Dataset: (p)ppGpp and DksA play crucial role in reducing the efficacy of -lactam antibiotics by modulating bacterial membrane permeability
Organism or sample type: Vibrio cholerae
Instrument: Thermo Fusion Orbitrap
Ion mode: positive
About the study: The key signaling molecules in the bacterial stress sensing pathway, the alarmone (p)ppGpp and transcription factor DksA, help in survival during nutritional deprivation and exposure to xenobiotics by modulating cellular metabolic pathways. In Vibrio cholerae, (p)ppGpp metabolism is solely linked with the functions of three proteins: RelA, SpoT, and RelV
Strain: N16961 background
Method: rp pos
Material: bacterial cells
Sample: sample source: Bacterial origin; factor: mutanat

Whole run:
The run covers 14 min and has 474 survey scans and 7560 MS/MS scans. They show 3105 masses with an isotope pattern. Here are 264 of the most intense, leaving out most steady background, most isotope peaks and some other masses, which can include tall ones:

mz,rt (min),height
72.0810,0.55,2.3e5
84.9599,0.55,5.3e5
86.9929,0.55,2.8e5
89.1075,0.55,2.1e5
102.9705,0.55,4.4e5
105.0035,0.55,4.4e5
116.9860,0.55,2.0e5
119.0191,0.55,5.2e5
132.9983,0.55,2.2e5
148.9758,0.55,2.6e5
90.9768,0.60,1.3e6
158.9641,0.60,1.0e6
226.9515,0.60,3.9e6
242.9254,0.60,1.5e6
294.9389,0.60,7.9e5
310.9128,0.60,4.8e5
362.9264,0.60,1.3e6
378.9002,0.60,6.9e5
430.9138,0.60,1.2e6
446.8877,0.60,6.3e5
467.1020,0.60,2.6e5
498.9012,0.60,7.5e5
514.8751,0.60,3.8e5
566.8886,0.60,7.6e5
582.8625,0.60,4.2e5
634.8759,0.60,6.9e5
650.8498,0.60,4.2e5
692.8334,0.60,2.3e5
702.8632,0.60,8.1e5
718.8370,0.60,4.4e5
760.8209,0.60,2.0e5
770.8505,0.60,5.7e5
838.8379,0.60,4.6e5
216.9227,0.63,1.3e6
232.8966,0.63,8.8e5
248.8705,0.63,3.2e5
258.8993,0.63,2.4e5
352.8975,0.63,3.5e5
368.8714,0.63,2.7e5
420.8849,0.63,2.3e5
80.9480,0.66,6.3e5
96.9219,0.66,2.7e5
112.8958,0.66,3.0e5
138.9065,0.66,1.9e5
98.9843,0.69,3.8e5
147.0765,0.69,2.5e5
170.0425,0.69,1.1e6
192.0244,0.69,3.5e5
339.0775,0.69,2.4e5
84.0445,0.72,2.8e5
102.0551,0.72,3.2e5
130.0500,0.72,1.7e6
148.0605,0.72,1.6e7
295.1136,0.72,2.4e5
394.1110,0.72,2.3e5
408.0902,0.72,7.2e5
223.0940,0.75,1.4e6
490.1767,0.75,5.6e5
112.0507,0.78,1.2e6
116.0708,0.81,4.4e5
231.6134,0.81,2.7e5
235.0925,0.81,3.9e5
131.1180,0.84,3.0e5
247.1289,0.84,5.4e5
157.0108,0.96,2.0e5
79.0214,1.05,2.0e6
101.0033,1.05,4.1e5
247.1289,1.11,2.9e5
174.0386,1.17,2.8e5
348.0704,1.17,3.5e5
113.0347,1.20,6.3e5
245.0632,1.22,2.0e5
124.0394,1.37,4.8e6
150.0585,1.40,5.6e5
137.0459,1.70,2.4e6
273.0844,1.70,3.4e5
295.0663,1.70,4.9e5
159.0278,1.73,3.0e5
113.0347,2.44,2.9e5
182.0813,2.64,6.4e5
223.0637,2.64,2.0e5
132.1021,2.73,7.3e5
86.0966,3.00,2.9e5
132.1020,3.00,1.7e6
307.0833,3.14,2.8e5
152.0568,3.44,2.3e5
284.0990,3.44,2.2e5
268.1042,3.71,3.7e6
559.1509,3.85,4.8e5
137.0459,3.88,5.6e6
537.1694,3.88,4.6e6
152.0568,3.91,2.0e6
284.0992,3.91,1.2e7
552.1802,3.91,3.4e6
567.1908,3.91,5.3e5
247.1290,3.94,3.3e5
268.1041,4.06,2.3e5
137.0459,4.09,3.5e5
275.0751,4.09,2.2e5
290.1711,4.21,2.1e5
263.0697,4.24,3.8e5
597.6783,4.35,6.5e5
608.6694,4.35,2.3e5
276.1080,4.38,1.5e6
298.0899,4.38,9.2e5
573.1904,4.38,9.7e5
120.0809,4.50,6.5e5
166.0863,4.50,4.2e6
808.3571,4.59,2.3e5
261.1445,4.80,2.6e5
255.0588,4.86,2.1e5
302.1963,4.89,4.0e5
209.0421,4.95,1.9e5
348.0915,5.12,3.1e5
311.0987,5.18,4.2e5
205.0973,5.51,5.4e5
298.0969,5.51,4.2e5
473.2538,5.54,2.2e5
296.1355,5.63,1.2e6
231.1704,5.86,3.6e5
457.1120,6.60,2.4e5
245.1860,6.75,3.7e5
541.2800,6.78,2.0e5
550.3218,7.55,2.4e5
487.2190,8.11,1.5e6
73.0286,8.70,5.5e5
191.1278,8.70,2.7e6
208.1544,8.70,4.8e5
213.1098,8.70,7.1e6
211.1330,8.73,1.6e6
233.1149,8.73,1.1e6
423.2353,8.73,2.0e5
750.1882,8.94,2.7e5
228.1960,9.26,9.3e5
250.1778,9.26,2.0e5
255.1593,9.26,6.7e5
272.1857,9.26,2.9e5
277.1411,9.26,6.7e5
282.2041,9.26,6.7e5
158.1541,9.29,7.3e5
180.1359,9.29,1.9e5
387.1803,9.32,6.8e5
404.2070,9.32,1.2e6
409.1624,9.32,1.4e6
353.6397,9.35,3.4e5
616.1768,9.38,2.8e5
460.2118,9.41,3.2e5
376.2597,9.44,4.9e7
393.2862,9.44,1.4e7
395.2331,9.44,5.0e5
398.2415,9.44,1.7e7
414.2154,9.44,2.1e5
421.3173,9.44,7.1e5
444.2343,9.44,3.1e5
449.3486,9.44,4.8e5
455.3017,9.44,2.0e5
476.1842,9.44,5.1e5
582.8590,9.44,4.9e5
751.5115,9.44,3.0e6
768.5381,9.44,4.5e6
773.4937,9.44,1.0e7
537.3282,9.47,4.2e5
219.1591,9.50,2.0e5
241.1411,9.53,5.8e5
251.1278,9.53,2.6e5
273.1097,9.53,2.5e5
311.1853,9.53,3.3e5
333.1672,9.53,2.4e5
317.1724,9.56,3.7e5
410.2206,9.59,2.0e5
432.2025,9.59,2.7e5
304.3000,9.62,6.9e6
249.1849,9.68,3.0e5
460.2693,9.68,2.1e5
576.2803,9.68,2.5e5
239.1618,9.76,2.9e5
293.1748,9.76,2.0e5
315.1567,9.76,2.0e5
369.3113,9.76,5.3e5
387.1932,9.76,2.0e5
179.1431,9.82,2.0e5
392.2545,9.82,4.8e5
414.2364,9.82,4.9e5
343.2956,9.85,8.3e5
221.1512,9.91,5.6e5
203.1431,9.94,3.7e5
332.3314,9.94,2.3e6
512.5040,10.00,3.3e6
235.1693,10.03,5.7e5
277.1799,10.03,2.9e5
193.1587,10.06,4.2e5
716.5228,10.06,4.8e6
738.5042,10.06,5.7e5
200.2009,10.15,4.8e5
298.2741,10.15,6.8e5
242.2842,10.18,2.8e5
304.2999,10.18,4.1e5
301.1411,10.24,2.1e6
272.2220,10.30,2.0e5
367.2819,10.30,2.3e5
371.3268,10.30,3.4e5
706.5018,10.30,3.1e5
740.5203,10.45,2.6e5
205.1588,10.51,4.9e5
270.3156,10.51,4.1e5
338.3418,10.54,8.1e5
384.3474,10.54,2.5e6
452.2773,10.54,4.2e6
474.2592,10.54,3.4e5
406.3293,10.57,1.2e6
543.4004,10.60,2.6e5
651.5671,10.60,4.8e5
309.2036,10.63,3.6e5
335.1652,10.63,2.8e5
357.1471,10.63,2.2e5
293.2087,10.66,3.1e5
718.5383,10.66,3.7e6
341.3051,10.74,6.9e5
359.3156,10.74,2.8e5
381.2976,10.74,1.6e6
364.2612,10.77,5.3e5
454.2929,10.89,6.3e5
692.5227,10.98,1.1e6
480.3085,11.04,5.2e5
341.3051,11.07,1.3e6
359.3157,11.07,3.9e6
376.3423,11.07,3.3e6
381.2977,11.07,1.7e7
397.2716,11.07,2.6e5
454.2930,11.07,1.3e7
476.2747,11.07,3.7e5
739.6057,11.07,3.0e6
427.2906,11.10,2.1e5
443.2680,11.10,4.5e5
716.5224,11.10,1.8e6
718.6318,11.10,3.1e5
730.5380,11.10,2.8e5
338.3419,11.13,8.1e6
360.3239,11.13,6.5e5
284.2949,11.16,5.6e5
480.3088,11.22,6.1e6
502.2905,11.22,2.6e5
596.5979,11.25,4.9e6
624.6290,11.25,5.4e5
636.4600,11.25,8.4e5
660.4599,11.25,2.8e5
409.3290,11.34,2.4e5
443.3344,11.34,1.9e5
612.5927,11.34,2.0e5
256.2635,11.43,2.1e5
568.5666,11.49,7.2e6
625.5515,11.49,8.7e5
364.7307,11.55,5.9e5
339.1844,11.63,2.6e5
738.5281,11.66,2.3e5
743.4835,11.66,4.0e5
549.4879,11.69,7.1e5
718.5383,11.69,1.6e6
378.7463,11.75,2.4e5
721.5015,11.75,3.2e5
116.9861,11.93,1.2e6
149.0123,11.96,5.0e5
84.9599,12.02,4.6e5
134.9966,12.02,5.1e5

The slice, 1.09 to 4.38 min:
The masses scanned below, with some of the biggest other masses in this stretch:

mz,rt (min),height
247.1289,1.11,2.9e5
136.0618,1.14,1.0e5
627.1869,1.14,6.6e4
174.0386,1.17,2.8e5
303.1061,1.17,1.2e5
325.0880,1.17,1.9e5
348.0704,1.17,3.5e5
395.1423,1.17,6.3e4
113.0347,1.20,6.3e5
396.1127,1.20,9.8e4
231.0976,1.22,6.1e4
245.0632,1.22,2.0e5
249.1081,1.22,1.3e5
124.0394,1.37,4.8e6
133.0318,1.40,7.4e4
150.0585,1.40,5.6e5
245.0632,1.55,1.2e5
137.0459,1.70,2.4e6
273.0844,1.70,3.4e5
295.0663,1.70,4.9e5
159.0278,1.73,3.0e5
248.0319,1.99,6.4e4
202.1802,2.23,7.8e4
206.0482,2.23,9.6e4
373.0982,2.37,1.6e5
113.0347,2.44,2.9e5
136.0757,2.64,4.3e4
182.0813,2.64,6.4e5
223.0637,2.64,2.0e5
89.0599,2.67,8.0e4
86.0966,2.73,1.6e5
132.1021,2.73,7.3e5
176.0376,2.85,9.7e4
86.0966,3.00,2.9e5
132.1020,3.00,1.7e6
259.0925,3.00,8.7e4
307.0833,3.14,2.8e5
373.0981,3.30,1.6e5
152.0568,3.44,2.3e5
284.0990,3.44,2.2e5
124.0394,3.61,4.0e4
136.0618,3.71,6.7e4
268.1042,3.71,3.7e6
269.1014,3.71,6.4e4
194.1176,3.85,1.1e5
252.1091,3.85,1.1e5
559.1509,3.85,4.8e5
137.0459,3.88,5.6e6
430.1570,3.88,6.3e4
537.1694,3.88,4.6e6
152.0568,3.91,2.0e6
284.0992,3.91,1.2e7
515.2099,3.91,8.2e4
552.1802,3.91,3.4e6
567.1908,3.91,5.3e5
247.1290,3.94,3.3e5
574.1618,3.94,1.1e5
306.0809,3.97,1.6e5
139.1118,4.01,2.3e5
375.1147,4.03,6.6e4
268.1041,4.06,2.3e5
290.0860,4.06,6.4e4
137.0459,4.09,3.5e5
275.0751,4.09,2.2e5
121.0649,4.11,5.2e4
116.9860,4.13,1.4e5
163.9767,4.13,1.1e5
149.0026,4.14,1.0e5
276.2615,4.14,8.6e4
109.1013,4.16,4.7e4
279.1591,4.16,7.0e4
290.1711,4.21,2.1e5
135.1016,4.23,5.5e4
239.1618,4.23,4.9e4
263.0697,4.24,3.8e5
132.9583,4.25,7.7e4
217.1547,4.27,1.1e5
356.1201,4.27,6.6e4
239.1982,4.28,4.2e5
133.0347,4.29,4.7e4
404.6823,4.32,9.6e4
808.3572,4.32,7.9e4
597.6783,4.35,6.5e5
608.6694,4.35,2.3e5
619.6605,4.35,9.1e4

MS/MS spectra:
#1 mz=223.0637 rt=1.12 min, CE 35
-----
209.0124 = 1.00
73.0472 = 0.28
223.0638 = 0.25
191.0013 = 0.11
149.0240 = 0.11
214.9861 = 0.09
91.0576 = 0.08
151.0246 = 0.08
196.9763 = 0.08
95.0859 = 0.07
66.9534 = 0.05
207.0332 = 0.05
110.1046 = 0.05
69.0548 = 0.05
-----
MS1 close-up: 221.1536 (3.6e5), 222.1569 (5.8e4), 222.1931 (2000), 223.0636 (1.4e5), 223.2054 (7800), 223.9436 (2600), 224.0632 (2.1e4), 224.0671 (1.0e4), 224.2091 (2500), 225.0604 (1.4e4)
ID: Reads as metal adduct ion.

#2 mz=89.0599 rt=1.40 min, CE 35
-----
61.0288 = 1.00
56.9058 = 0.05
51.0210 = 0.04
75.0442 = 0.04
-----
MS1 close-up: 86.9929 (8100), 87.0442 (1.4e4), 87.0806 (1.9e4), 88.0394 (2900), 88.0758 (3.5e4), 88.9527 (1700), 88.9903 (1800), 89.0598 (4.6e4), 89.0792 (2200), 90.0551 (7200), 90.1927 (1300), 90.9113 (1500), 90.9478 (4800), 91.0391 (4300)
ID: Likely formula C4H8O2 ([M+H]+, ion C4H9O2+).
Peak formulas, by exact mass: 61.0288 C2H5O2+ loss of C2H4
Structure candidates for C4H8O2 [M+H]+, most likely first: Ethyl acetate, CCOC(C)=O 33%; Isopropyl formate, CC(C)OC=O 8%; something else 59%

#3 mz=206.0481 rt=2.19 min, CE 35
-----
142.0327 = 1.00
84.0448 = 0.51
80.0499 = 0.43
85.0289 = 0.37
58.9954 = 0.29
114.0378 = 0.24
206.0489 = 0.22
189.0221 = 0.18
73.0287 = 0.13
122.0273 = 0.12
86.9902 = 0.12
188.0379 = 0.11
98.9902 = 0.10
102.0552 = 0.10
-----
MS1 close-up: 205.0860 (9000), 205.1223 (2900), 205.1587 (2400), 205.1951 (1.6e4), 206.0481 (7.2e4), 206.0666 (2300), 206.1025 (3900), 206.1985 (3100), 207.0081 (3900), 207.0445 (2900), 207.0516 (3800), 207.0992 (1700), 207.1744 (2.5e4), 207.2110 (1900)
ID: Likely formula C7H11NO4S ([M+H]+, ion C7H12NO4S+).
Peak formulas, by exact mass: 206.0489 C7H12NO4S+ (precursor); 189.0221 C7H9O4S+ loss of NH3; 188.0379 C7H10NO3S+ loss of H2O; 142.0327 C6H8NOS+ loss of CH2O2 + H2O; 122.0273 C3H8NO2S+ loss of C4H4O2; 114.0378 C5H8NS+ loss of C2H4O4; 102.0552 C4H8NO2+; 98.9902 C4H3OS+; 86.9902 C3H3OS+; 85.0289 C4H5O2+; 84.0448 C4H6NO+; 80.0499 C5H6N+; 73.0287 C3H5O2+; 58.9954 C2H3S+
Structure candidates for C7H11NO4S [M+H]+, most likely first: 4-[[(1R)-1-carboxy-2-sulfanylethyl]amino]but-2-enoic acid, O=C(O)C=CCNC(CS)C(=O)O 17%; O=C(O)CCC1NC(C(=O)O)CS1 (in silico) 13%; 4-[(2R)-2-amino-2-carboxyethyl]sulfanylbut-2-enoic acid, NC(CSCC=CC(=O)O)C(=O)O 4%; something else 66%

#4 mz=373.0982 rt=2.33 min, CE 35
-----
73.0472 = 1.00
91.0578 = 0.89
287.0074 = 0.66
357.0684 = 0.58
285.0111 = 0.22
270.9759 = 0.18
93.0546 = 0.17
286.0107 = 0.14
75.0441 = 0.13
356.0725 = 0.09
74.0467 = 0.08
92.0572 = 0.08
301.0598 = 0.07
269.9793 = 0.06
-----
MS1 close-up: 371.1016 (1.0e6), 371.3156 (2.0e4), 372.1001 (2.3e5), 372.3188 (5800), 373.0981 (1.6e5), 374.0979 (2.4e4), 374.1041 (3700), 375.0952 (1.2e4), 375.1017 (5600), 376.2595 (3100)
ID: Reads as siloxane background ion.

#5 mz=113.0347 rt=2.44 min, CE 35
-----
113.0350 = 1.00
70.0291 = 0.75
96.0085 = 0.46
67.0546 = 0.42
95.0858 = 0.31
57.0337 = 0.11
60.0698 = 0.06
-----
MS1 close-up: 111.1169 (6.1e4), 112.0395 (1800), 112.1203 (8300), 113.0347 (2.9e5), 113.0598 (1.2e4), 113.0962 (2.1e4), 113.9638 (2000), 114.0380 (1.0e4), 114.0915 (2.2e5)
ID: Likely formula C4H4N2O2 ([M+H]+, ion C4H5N2O2+).
Peak formulas, by exact mass: 113.0350 C4H5N2O2+ (precursor); 96.0085 C4H2NO2+ loss of NH3; 70.0291 C3H4NO+ loss of HNCO; 57.0337 C3H5O+ loss of CN2O
Structure candidates for C4H4N2O2 [M+H]+, most likely first: Uracil, O=c1cc[nH]c(=O)[nH]1 32%; something else 68%

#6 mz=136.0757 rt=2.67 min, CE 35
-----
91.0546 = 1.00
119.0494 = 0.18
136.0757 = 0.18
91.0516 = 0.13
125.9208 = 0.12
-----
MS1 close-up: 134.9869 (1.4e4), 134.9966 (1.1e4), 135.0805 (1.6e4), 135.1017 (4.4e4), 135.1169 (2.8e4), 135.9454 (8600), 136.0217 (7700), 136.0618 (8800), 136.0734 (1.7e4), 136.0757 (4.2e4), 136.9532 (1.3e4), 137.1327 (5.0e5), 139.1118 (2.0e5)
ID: Composition C8H10NO+; not identified further. Possibly formed in the source.
Peak formulas, by exact mass: 136.0757 C8H10NO+ (precursor); 119.0494 C8H7O+ loss of NH3; 91.0546 C7H7+ loss of CH3NO

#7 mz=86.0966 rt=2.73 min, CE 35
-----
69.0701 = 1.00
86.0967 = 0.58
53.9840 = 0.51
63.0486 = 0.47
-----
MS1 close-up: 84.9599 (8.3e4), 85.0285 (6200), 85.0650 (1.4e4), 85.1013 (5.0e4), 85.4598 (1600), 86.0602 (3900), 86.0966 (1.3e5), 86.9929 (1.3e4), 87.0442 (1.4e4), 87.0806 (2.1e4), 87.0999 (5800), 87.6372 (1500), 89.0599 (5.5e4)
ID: Composition C5H12N+; not identified further.
Peak formulas, by exact mass: 86.0967 C5H12N+ (precursor); 69.0701 C5H9+ loss of NH3

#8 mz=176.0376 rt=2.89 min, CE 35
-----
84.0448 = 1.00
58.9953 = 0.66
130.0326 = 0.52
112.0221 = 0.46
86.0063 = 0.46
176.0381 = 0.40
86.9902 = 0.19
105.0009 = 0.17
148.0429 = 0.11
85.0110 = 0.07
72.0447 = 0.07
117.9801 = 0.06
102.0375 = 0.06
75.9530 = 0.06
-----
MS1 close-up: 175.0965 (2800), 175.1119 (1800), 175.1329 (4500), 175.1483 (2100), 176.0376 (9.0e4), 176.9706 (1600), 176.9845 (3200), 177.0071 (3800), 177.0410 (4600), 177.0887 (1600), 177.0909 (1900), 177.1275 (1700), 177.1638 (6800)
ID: Composition C6H10NO3S+; not identified further.
Peak formulas, by exact mass: 176.0381 C6H10NO3S+ (precursor); 148.0429 C5H10NO2S+ loss of CO; 130.0326 C5H8NOS+ loss of CH2O2; 112.0221 C5H6NS+ loss of CH2O2 + H2O; 105.0009 C3H5O2S+ loss of C3H5NO; 102.0375 C4H8NS+ loss of C2H2O3; 86.9902 C3H3OS+ loss of C3H7NO2; 86.0063 C3H4NS+ loss of C3H6O3; 85.0110 C4H5S+ loss of C2H5NO3; 84.0448 C4H6NO+ loss of C2H4O2S; 72.0447 C3H6NO+; 58.9953 C2H3S+
Structure candidates for C6H9NO3S [M+H]+, most likely first: 2-acetyl-1,3-thiazolidine-4-carboxylic acid, CC(=O)C1NC(C(=O)O)CS1 27%; O=CCC1NC(C(=O)O)CS1 (in silico) 3%; something else 70%

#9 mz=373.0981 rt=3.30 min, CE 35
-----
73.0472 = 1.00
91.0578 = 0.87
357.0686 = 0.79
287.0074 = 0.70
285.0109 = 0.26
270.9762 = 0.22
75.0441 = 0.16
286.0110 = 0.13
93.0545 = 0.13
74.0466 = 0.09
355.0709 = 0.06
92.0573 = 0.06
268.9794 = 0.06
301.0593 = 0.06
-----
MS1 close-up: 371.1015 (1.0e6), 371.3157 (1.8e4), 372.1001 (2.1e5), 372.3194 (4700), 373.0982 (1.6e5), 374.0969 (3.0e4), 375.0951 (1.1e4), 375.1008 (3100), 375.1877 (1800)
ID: Reads as siloxane background ion.

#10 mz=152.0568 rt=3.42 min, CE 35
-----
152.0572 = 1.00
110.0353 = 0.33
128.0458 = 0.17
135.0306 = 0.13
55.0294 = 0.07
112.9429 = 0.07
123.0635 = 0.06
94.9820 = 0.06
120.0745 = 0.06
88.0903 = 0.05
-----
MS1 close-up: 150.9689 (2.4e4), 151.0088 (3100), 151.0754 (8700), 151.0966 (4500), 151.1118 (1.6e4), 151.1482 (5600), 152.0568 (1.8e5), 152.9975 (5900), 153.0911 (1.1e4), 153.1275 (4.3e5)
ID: Composition C5H6N5O+; not identified further.
Peak formulas, by exact mass: 152.0572 C5H6N5O+ (precursor); 135.0306 C5H3N4O+ loss of NH3; 110.0353 C4H4N3O+ loss of CH2N2; 55.0294 C2H3N2+ loss of C3H3N3O

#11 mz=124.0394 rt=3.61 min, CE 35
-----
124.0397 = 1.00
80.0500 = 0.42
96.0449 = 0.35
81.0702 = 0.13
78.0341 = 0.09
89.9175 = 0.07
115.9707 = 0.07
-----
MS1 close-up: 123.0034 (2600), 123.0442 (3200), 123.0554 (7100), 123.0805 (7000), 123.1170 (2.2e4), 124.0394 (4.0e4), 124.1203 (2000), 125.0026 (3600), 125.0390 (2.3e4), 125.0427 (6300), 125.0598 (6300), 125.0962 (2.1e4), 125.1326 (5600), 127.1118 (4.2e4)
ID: [M+H]+ of C6H5NO2, probably nicotinic acid, O=C(O)c1cccnc1.
Peak formulas, by exact mass: 124.0397 C6H6NO2+ (precursor); 96.0449 C5H6NO+ loss of CO; 80.0500 C5H6N+ loss of CO2; 78.0341 C5H4N+ loss of CH2O2
Structure candidates for C6H5NO2 [M+H]+, most likely first: nicotinic acid, O=C(O)c1cccnc1 73%; Isonicotinic acid, O=C(O)c1ccncc1 7%; 1,4-dihydrofuro[3,4-b]pyrrol-6-one, O=C1OCc2cc[nH]c21 3%; something else 17%

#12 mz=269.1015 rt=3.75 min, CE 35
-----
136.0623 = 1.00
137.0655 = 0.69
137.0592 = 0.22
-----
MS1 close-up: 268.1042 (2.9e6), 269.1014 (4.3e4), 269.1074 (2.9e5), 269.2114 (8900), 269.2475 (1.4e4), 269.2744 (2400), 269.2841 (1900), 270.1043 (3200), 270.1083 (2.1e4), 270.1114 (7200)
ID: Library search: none. No confident formula. Small ions: 136.0623 C5H6N5+. Commonly read as 136.0623 (protonated adenine), though other structures fit. The spectrum may be mixed.

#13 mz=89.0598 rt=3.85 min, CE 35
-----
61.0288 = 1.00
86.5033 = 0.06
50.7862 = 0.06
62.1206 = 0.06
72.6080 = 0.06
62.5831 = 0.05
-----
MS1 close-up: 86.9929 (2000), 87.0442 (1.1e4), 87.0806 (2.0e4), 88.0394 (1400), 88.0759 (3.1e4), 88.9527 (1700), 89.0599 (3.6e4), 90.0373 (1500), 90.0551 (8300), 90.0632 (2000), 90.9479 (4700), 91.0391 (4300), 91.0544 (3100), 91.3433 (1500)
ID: Composition C4H9O2+; not identified further. This scan alone may not settle the call.
Peak formulas, by exact mass: 61.0288 C2H5O2+ loss of C2H4
Structure candidates for C4H8O2 [M+H]+, most likely first: Ethyl acetate, CCOC(C)=O 27%; something else 73%

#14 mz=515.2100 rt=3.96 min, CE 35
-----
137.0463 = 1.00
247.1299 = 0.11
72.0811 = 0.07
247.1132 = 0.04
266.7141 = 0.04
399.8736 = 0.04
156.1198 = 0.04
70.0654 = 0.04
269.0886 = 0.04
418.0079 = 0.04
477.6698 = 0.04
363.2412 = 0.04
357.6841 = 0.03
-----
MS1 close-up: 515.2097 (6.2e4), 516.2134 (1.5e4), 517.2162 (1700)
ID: Ion formula probably C20H31N6O10+. Another ion of the same compound would help confirm this.
Peak formulas, by exact mass: 247.1299 C10H19N2O5+; 137.0463 C5H5N4O+; 72.0811 C4H10N+

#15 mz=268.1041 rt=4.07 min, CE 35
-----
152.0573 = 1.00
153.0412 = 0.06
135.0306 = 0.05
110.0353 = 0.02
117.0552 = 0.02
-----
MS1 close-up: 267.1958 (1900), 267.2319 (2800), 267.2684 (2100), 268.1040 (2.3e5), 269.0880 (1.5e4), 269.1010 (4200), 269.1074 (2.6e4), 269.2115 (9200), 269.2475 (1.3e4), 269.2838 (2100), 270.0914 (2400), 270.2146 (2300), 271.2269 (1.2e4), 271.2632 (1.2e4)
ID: C10H13N5O4, seen as [M+H]+. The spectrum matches 2'-Deoxyguanosine, N=c1nc(O)c2ncn(C3CC(O)C(CO)O3)c2[nH]1 (MSI level 2).
Peak formulas, by exact mass: 153.0412 C5H5N4O2+; 152.0573 C5H6N5O+ (piece *n1cnc2c(O)nc(=N)[nH]c21); 135.0306 C5H3N4O+; 117.0552 C5H9O3+ (piece *C1CC(O)C(CO)O1); 110.0353 C4H4N3O+

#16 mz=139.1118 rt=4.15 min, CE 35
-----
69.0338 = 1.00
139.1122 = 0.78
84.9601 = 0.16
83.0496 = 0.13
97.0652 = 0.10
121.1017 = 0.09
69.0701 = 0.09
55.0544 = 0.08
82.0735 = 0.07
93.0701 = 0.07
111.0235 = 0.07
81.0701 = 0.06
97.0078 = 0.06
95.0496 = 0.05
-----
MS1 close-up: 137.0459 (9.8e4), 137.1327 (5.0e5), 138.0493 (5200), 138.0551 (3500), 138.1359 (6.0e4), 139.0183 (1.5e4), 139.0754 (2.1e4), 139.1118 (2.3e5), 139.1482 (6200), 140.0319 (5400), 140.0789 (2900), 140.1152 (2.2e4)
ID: Likely formula C9H14O ([M+H]+, ion C9H15O+).
Peak formulas, by exact mass: 139.1122 C9H15O+ (precursor); 121.1017 C9H13+ loss of H2O; 97.0652 C6H9O+ loss of C3H6; 95.0496 C6H7O+ loss of C3H8; 93.0701 C7H9+ loss of C2H6O; 83.0496 C5H7O+ loss of C4H8; 81.0701 C6H9+ loss of C3H6O; 69.0701 C5H9+ loss of C4H6O; 69.0338 C4H5O+ loss of C5H10; 55.0544 C4H7+ loss of C5H8O
Structure candidates for C9H14O [M+H]+, most likely first: Isophorone, CC1=CC(=O)CC(C)(C)C1 49%; 3,4,5-trimethylcyclohex-2-en-1-one, CC1=CC(=O)CC(C)C1C 9%; 3,5-dimethylcyclohept-2-en-1-one, CC1=CC(=O)CCC(C)C1 5%; 5-ethyl-3-methylcyclohex-2-en-1-one, CCC1CC(=O)C=C(C)C1 5%; something else 32%

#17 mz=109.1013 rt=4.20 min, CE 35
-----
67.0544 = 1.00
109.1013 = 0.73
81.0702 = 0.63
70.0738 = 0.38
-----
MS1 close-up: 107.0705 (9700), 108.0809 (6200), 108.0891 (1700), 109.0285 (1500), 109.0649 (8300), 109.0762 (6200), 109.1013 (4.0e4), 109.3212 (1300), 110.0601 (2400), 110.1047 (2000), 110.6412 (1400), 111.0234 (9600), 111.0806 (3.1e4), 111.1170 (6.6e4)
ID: Composition C8H13+; not identified further. Possibly formed in the source.
Peak formulas, by exact mass: 109.1013 C8H13+ (precursor); 81.0702 C6H9+ loss of C2H4; 67.0544 C5H7+ loss of C3H6

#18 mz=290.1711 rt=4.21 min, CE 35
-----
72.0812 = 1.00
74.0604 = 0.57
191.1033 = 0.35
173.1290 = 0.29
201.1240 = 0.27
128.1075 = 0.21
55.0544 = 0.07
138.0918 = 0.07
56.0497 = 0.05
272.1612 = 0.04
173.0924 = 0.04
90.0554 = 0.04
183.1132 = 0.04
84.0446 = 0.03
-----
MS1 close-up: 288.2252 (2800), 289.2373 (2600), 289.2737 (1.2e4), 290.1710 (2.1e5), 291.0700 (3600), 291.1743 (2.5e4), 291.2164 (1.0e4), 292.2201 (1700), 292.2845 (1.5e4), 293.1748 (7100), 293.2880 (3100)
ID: Tentatively Val-Thr-Ala, CC(NC(=O)C(NC(=O)C(N)C(C)C)C(C)O)C(=O)O or a related isomer (C12H23N3O5, [M+H]+).
Peak formulas, by exact mass: 272.1612 C12H22N3O4+ loss of H2O; 201.1240 C9H17N2O3+ loss of C3H7NO2; 191.1033 C7H15N2O4+ loss of C5H9NO; 173.1290 C8H17N2O2+; 173.0924 C7H13N2O3+; 138.0918 C8H12NO+; 128.1075 C7H14NO+; 74.0604 C3H8NO+; 72.0812 C4H10N+; 56.0497 C3H6N+; 55.0544 C4H7+
Structure candidates for C12H23N3O5 [M+H]+, most likely first: Val-Thr-Ala, CC(NC(=O)C(NC(=O)C(N)C(C)C)C(C)O)C(=O)O 41%; something else 59%

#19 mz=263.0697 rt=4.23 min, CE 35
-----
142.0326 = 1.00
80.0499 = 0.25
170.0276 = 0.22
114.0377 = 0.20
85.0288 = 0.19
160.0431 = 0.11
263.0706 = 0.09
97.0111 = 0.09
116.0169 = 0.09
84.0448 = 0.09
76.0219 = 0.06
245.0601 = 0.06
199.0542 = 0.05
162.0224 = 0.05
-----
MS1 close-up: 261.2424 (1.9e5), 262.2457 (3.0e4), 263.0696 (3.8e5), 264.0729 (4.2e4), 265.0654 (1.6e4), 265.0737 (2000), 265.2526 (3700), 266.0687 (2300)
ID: Composition C9H15N2O5S+; not identified further.
Peak formulas, by exact mass: 263.0706 C9H15N2O5S+ (precursor); 245.0601 C9H13N2O4S+ loss of H2O; 199.0542 C8H11N2O2S+ loss of CH2O2 + H2O; 170.0276 C7H8NO2S+ loss of C2H7NO3; 162.0224 C5H8NO3S+; 160.0431 C6H10NO2S+; 142.0326 C6H8NOS+; 116.0169 C4H6NOS+; 114.0377 C5H8NS+; 97.0111 C5H5S+; 85.0288 C4H5O2+; 84.0448 C4H6NO+; 80.0499 C5H6N+; 76.0219 C2H6NS+
Structure candidates for C9H16N2O6S [M+H-H2O]+, most likely first: O=C(O)CCC(O)NC(CS)C(=O)NCC(=O)O (in silico) 16%; something else 84%

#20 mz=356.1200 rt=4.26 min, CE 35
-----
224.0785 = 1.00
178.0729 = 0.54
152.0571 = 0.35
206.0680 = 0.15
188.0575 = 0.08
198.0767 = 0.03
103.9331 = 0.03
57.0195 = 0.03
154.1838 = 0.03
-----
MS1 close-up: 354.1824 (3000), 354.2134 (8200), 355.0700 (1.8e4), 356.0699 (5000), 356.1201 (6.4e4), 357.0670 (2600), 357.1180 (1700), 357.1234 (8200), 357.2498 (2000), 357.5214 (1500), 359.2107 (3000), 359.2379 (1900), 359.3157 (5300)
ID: Likely formula C13H17N5O7 ([M+H]+, ion C13H18N5O7+). Likely class: Purine nucleosides.
Peak formulas, by exact mass: 224.0785 C8H10N5O3+; 206.0680 C8H8N5O2+; 188.0575 C8H6N5O+; 178.0729 C7H8N5O+; 152.0571 C5H6N5O+
Structure candidates for C13H17N5O7 [M+H]+, most likely first: CC(Nc1nc(O)c2ncn(C3OC(CO)C(O)C3O)c2n1)C(=O)O 24%; O=C(O)CCNc1nc2c(ncn2C2OC(CO)C(O)C2O)c(=O)[nH]1 4%; CC(=O)C(O)Nc1nc2c(ncn2C2OC(CO)C(O)C2O)c(=O)[nH]1 (in silico) 4%; something else 68%

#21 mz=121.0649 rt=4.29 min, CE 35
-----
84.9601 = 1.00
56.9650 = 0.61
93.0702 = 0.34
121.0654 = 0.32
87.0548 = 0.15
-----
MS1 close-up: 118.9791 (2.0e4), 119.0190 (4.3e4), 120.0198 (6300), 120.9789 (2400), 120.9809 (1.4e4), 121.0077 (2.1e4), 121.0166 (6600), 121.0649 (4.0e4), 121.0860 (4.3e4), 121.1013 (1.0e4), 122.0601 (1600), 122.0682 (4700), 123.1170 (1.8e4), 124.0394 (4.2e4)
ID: Composition C8H9O+; not identified further. Possibly formed in the source. Some main peaks are unassigned, so the spectrum may be mixed. The spectrum may be mixed.

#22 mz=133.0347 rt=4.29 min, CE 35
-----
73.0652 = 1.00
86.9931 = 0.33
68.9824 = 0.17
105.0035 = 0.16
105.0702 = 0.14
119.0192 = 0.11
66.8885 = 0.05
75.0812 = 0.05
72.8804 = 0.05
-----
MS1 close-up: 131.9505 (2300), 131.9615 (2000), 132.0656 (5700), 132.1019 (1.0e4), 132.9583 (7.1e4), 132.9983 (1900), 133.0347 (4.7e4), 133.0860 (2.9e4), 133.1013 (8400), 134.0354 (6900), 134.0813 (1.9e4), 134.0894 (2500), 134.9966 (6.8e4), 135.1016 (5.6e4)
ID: Likely magnesium adduct ion: MgC3H9O4+. The spectrum may be mixed.

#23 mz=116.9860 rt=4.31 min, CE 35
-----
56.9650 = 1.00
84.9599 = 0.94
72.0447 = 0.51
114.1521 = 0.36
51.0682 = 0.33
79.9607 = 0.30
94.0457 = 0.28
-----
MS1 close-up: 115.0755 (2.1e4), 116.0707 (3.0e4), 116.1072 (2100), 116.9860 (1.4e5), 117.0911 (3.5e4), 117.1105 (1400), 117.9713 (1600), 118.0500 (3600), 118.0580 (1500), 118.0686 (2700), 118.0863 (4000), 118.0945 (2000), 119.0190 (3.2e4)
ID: Reads as inorganic or metal-containing ion.

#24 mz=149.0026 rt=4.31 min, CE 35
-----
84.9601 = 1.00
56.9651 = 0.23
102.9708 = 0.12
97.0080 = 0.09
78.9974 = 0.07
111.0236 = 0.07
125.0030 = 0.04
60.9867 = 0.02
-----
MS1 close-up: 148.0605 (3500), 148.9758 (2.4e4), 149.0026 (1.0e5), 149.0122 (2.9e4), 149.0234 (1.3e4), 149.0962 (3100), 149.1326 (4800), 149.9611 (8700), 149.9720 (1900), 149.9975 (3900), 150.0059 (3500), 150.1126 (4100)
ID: Likely calcium adduct ion: CaC5H5N2O+.

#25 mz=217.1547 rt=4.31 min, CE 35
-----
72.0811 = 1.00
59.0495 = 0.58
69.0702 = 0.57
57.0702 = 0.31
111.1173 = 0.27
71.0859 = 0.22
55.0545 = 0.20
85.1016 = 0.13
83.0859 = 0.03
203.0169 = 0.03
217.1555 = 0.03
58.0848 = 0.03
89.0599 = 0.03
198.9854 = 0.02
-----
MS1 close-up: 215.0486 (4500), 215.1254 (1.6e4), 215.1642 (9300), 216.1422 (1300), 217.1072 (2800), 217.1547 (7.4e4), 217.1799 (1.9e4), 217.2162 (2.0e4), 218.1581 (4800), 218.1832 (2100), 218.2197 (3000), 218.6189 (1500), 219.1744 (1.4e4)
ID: Likely formula C10H20N2O3 ([M+H]+, ion C10H21N2O3+).
Peak formulas, by exact mass: 217.1555 C10H21N2O3+ (precursor); 111.1173 C8H15+; 85.1016 C6H13+; 72.0811 C4H10N+; 71.0859 C5H11+; 69.0702 C5H9+; 59.0495 C3H7O+; 57.0702 C4H9+; 55.0545 C4H7+

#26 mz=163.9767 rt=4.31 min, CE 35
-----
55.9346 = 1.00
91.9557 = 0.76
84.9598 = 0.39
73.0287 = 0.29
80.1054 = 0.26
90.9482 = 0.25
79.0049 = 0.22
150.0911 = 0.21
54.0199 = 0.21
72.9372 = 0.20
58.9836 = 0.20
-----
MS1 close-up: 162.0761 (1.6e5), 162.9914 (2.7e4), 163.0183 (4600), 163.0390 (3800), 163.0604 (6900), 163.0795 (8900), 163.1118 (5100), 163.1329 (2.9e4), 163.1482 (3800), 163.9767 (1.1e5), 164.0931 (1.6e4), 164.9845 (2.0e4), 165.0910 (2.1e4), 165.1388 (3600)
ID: Reads as inorganic or metal-containing ion.

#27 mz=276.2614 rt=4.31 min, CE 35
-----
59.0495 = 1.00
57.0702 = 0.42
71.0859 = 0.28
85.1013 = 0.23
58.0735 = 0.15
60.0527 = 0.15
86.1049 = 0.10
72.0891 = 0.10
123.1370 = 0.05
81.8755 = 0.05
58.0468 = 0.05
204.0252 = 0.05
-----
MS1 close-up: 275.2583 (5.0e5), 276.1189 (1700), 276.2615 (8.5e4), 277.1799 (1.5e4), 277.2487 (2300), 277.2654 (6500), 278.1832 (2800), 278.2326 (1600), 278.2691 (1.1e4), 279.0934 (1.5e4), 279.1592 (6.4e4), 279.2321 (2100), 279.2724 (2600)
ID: Likely formula C16H34O3 ([M+H]+, ion C16H35O3+). The selected precursor is its M+1 isotope peak.

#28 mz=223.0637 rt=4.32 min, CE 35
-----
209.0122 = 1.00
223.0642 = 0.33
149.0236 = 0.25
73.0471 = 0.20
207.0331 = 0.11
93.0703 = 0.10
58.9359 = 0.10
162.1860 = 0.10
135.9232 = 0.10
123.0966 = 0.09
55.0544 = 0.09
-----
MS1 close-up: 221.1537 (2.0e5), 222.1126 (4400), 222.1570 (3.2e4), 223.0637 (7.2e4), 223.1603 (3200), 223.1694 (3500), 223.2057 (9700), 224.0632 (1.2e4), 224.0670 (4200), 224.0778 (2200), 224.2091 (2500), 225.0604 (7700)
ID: Reads as metal adduct ion.

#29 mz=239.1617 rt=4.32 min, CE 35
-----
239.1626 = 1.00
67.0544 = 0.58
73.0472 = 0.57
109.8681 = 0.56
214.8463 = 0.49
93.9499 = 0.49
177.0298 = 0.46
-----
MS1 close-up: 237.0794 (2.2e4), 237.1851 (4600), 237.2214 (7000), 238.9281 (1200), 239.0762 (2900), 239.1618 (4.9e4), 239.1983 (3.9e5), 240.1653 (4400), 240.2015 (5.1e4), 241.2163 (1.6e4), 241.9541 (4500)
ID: Reads as siloxane background ion. This scan alone may not settle the call. The spectrum may be mixed.

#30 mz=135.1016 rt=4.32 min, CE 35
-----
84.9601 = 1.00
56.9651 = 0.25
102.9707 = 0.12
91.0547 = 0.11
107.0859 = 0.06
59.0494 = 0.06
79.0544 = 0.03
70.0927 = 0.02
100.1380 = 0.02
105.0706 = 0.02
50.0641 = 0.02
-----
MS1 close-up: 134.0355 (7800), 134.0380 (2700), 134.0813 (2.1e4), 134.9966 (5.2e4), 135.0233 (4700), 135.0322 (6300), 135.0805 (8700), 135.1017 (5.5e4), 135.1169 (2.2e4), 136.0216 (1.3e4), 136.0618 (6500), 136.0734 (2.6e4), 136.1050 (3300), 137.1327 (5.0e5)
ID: Ion formula probably C6H15O3+. Some main peaks are unassigned, so the spectrum may be mixed. The spectrum may be mixed.

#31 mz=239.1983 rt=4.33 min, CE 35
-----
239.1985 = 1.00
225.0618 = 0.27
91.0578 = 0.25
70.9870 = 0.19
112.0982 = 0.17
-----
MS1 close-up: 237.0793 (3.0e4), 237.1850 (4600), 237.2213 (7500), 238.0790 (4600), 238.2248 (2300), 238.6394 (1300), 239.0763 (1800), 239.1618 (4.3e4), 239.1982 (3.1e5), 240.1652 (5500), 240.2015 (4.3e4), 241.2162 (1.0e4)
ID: Reads as siloxane background ion. This scan alone may not settle the call.

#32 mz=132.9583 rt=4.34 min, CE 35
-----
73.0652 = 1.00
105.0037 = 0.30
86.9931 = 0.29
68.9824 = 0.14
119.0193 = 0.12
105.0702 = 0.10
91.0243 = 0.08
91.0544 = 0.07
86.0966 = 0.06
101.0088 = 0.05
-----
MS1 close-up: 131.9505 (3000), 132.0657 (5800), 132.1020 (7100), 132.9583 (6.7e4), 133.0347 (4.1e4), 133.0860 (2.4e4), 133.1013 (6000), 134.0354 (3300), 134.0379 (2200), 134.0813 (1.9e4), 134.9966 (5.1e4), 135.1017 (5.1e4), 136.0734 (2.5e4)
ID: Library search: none. No confident formula. The spectrum may be mixed.

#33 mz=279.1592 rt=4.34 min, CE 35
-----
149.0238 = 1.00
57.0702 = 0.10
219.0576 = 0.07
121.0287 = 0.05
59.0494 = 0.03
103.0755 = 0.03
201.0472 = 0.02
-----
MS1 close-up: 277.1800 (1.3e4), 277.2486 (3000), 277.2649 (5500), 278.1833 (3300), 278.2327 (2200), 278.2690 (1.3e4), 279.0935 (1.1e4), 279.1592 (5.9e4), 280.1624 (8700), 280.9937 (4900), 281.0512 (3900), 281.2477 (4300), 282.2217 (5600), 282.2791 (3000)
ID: [M+H]+ of C16H22O4; probably Dibutyl phthalate, CCCCOC(=O)c1ccccc1C(=O)OCCCC or a near isomer.
Peak formulas, by exact mass: 149.0238 C8H5O3+; 121.0287 C7H5O2+; 57.0702 C4H9+

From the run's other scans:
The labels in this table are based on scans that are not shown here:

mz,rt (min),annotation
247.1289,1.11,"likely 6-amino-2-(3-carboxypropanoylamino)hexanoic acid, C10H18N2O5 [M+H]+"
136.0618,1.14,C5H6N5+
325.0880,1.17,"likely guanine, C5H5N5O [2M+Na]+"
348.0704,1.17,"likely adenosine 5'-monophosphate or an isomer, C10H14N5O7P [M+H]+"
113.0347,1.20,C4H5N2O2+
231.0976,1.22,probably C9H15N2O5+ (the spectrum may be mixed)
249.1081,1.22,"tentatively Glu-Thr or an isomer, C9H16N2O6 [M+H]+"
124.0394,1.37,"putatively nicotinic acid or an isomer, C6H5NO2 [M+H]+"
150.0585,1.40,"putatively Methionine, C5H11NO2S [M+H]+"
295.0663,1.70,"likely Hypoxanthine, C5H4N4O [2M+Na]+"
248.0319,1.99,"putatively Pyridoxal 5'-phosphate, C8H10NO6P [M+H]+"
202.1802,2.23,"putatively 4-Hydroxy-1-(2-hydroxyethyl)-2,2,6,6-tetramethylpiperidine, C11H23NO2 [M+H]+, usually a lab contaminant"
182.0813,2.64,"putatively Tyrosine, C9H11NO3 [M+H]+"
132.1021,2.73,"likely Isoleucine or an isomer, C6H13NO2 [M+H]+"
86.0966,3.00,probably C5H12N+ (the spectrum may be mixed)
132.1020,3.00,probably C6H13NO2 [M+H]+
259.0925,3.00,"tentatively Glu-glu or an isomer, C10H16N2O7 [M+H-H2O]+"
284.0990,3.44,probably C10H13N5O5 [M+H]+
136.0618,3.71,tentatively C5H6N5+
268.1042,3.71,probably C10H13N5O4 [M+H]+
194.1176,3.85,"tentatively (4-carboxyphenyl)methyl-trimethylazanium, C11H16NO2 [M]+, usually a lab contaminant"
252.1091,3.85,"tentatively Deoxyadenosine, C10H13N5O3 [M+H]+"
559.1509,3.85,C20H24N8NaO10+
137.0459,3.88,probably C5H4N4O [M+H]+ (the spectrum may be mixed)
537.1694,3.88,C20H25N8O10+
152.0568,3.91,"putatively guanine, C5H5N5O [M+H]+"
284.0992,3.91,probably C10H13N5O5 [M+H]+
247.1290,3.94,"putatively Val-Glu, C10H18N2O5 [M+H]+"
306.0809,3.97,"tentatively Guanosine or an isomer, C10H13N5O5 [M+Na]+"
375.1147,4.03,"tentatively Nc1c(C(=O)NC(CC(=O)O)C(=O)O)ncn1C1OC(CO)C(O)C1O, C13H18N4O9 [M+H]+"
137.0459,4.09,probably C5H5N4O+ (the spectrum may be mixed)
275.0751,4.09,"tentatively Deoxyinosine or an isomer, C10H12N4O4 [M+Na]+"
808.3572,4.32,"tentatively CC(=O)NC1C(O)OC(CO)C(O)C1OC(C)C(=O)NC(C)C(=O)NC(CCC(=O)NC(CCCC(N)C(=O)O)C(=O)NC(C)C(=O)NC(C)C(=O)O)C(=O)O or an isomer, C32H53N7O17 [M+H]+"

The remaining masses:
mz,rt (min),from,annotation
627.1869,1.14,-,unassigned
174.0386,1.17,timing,probably [M+Na]+ of the molecule that gives 325.0880 (likely guanine)
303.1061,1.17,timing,probably [2M+H]+ of the molecule that gives 325.0880 (likely guanine)
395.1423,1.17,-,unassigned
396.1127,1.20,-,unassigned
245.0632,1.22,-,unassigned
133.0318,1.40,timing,probably [M+H-NH3]+ of the molecule that gives 150.0585 (putatively Methionine)
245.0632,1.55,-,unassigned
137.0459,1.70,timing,probably [M+H]+ of the molecule that gives 295.0663 (likely Hypoxanthine)
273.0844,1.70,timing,probably [2M+H]+ of the molecule that gives 295.0663 (likely Hypoxanthine)
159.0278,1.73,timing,probably [M+Na]+ of the molecule that gives 295.0663 (likely Hypoxanthine)
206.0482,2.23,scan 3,probably C7H11NO4S [M+H]+
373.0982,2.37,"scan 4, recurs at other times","probably a siloxane background ion (perhaps background, or a peak's tail)"
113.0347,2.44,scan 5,probably C4H4N2O2 [M+H]+
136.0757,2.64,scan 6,C8H10NO+
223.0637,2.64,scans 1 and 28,probably a metal adduct ion
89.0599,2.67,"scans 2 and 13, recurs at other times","probably C4H8O2 [M+H]+ (perhaps background, or a peak's tail)"
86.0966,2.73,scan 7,C5H12N+
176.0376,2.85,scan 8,C6H10NO3S+
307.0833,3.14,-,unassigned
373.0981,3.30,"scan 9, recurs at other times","probably a siloxane background ion (perhaps background, or a peak's tail)"
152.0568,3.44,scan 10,C5H6N5O+
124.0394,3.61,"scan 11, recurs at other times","likely nicotinic acid, C6H5NO2 [M+H]+ (perhaps background, or a peak's tail)"
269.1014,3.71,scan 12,unassigned
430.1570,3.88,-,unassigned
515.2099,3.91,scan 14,tentatively C20H31N6O10+
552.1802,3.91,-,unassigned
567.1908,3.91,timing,probably [2M+H]+ of the molecule that gives 284.0992 (C10H13N5O5)
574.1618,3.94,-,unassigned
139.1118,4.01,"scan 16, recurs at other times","probably C9H14O [M+H]+ (perhaps background, or a peak's tail)"
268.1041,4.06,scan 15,"putatively 2'-Deoxyguanosine, C10H13N5O4 [M+H]+"
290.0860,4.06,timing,probably [M+Na]+ of the molecule that gives 268.1041 (putatively 2'-Deoxyguanosine)
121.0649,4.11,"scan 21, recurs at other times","probably C8H9O+ (the spectrum may be mixed) (perhaps background, or a peak's tail)"
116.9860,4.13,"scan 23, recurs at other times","probably an inorganic or metal-containing ion (perhaps background, or a peak's tail)"
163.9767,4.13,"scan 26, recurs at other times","probably an inorganic or metal-containing ion (perhaps background, or a peak's tail)"
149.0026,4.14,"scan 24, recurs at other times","probably a calcium adduct ion (perhaps background, or a peak's tail)"
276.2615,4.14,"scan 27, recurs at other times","perhaps an isotope peak of C16H35O3+ (perhaps background, or a peak's tail)"
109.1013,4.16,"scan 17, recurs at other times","C8H13+ (perhaps background, or a peak's tail)"
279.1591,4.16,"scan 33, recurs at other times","likely Dibutyl phthalate or an isomer, C16H22O4 [M+H]+, usually a lab contaminant (perhaps background, or a peak's tail)"
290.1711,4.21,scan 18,"tentatively Val-Thr-Ala or an isomer, C12H23N3O5 [M+H]+"
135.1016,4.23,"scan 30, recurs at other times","tentatively C6H15O3+ (the spectrum may be mixed) (perhaps background, or a peak's tail)"
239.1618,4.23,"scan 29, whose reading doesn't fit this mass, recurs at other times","unassigned (perhaps background, or a peak's tail)"
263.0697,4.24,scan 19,C9H15N2O5S+
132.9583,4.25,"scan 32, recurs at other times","unassigned (perhaps background, or a peak's tail)"
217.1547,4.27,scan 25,probably C10H20N2O3 [M+H]+
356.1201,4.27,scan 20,probably C13H17N5O7 [M+H]+
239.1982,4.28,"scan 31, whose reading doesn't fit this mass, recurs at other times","unassigned (perhaps background, or a peak's tail)"
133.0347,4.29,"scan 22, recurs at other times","probably a magnesium adduct ion (perhaps background, or a peak's tail)"
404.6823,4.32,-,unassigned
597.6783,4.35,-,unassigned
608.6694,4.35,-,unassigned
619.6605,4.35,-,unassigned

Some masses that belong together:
- At 1.17 min, 3 masses probably come from one molecule, likely guanine (C5H5N5O): 325.0880 [2M+Na]+, 174.0386 [M+Na]+ and 303.1061 [2M+H]+.
- At 1.40 min, 2 masses probably come from one molecule, putatively Methionine (C5H11NO2S): 150.0585 [M+H]+ and 133.0318 [M+H-NH3]+.
- At 1.70 min, 4 masses probably come from one molecule, likely Hypoxanthine (C5H4N4O): 295.0663 [2M+Na]+, 137.0459 [M+H]+, 159.0278 [M+Na]+ and 273.0844 [2M+H]+.
- At 3.91 min, 2 masses probably come from one molecule, C10H13N5O5: 284.0992 [M+H]+ and 567.1908 [2M+H]+.
- At 4.06 min, 2 masses probably come from one molecule, putatively 2'-Deoxyguanosine (C10H13N5O4): 268.1041 [M+H]+ and 290.0860 [M+Na]+.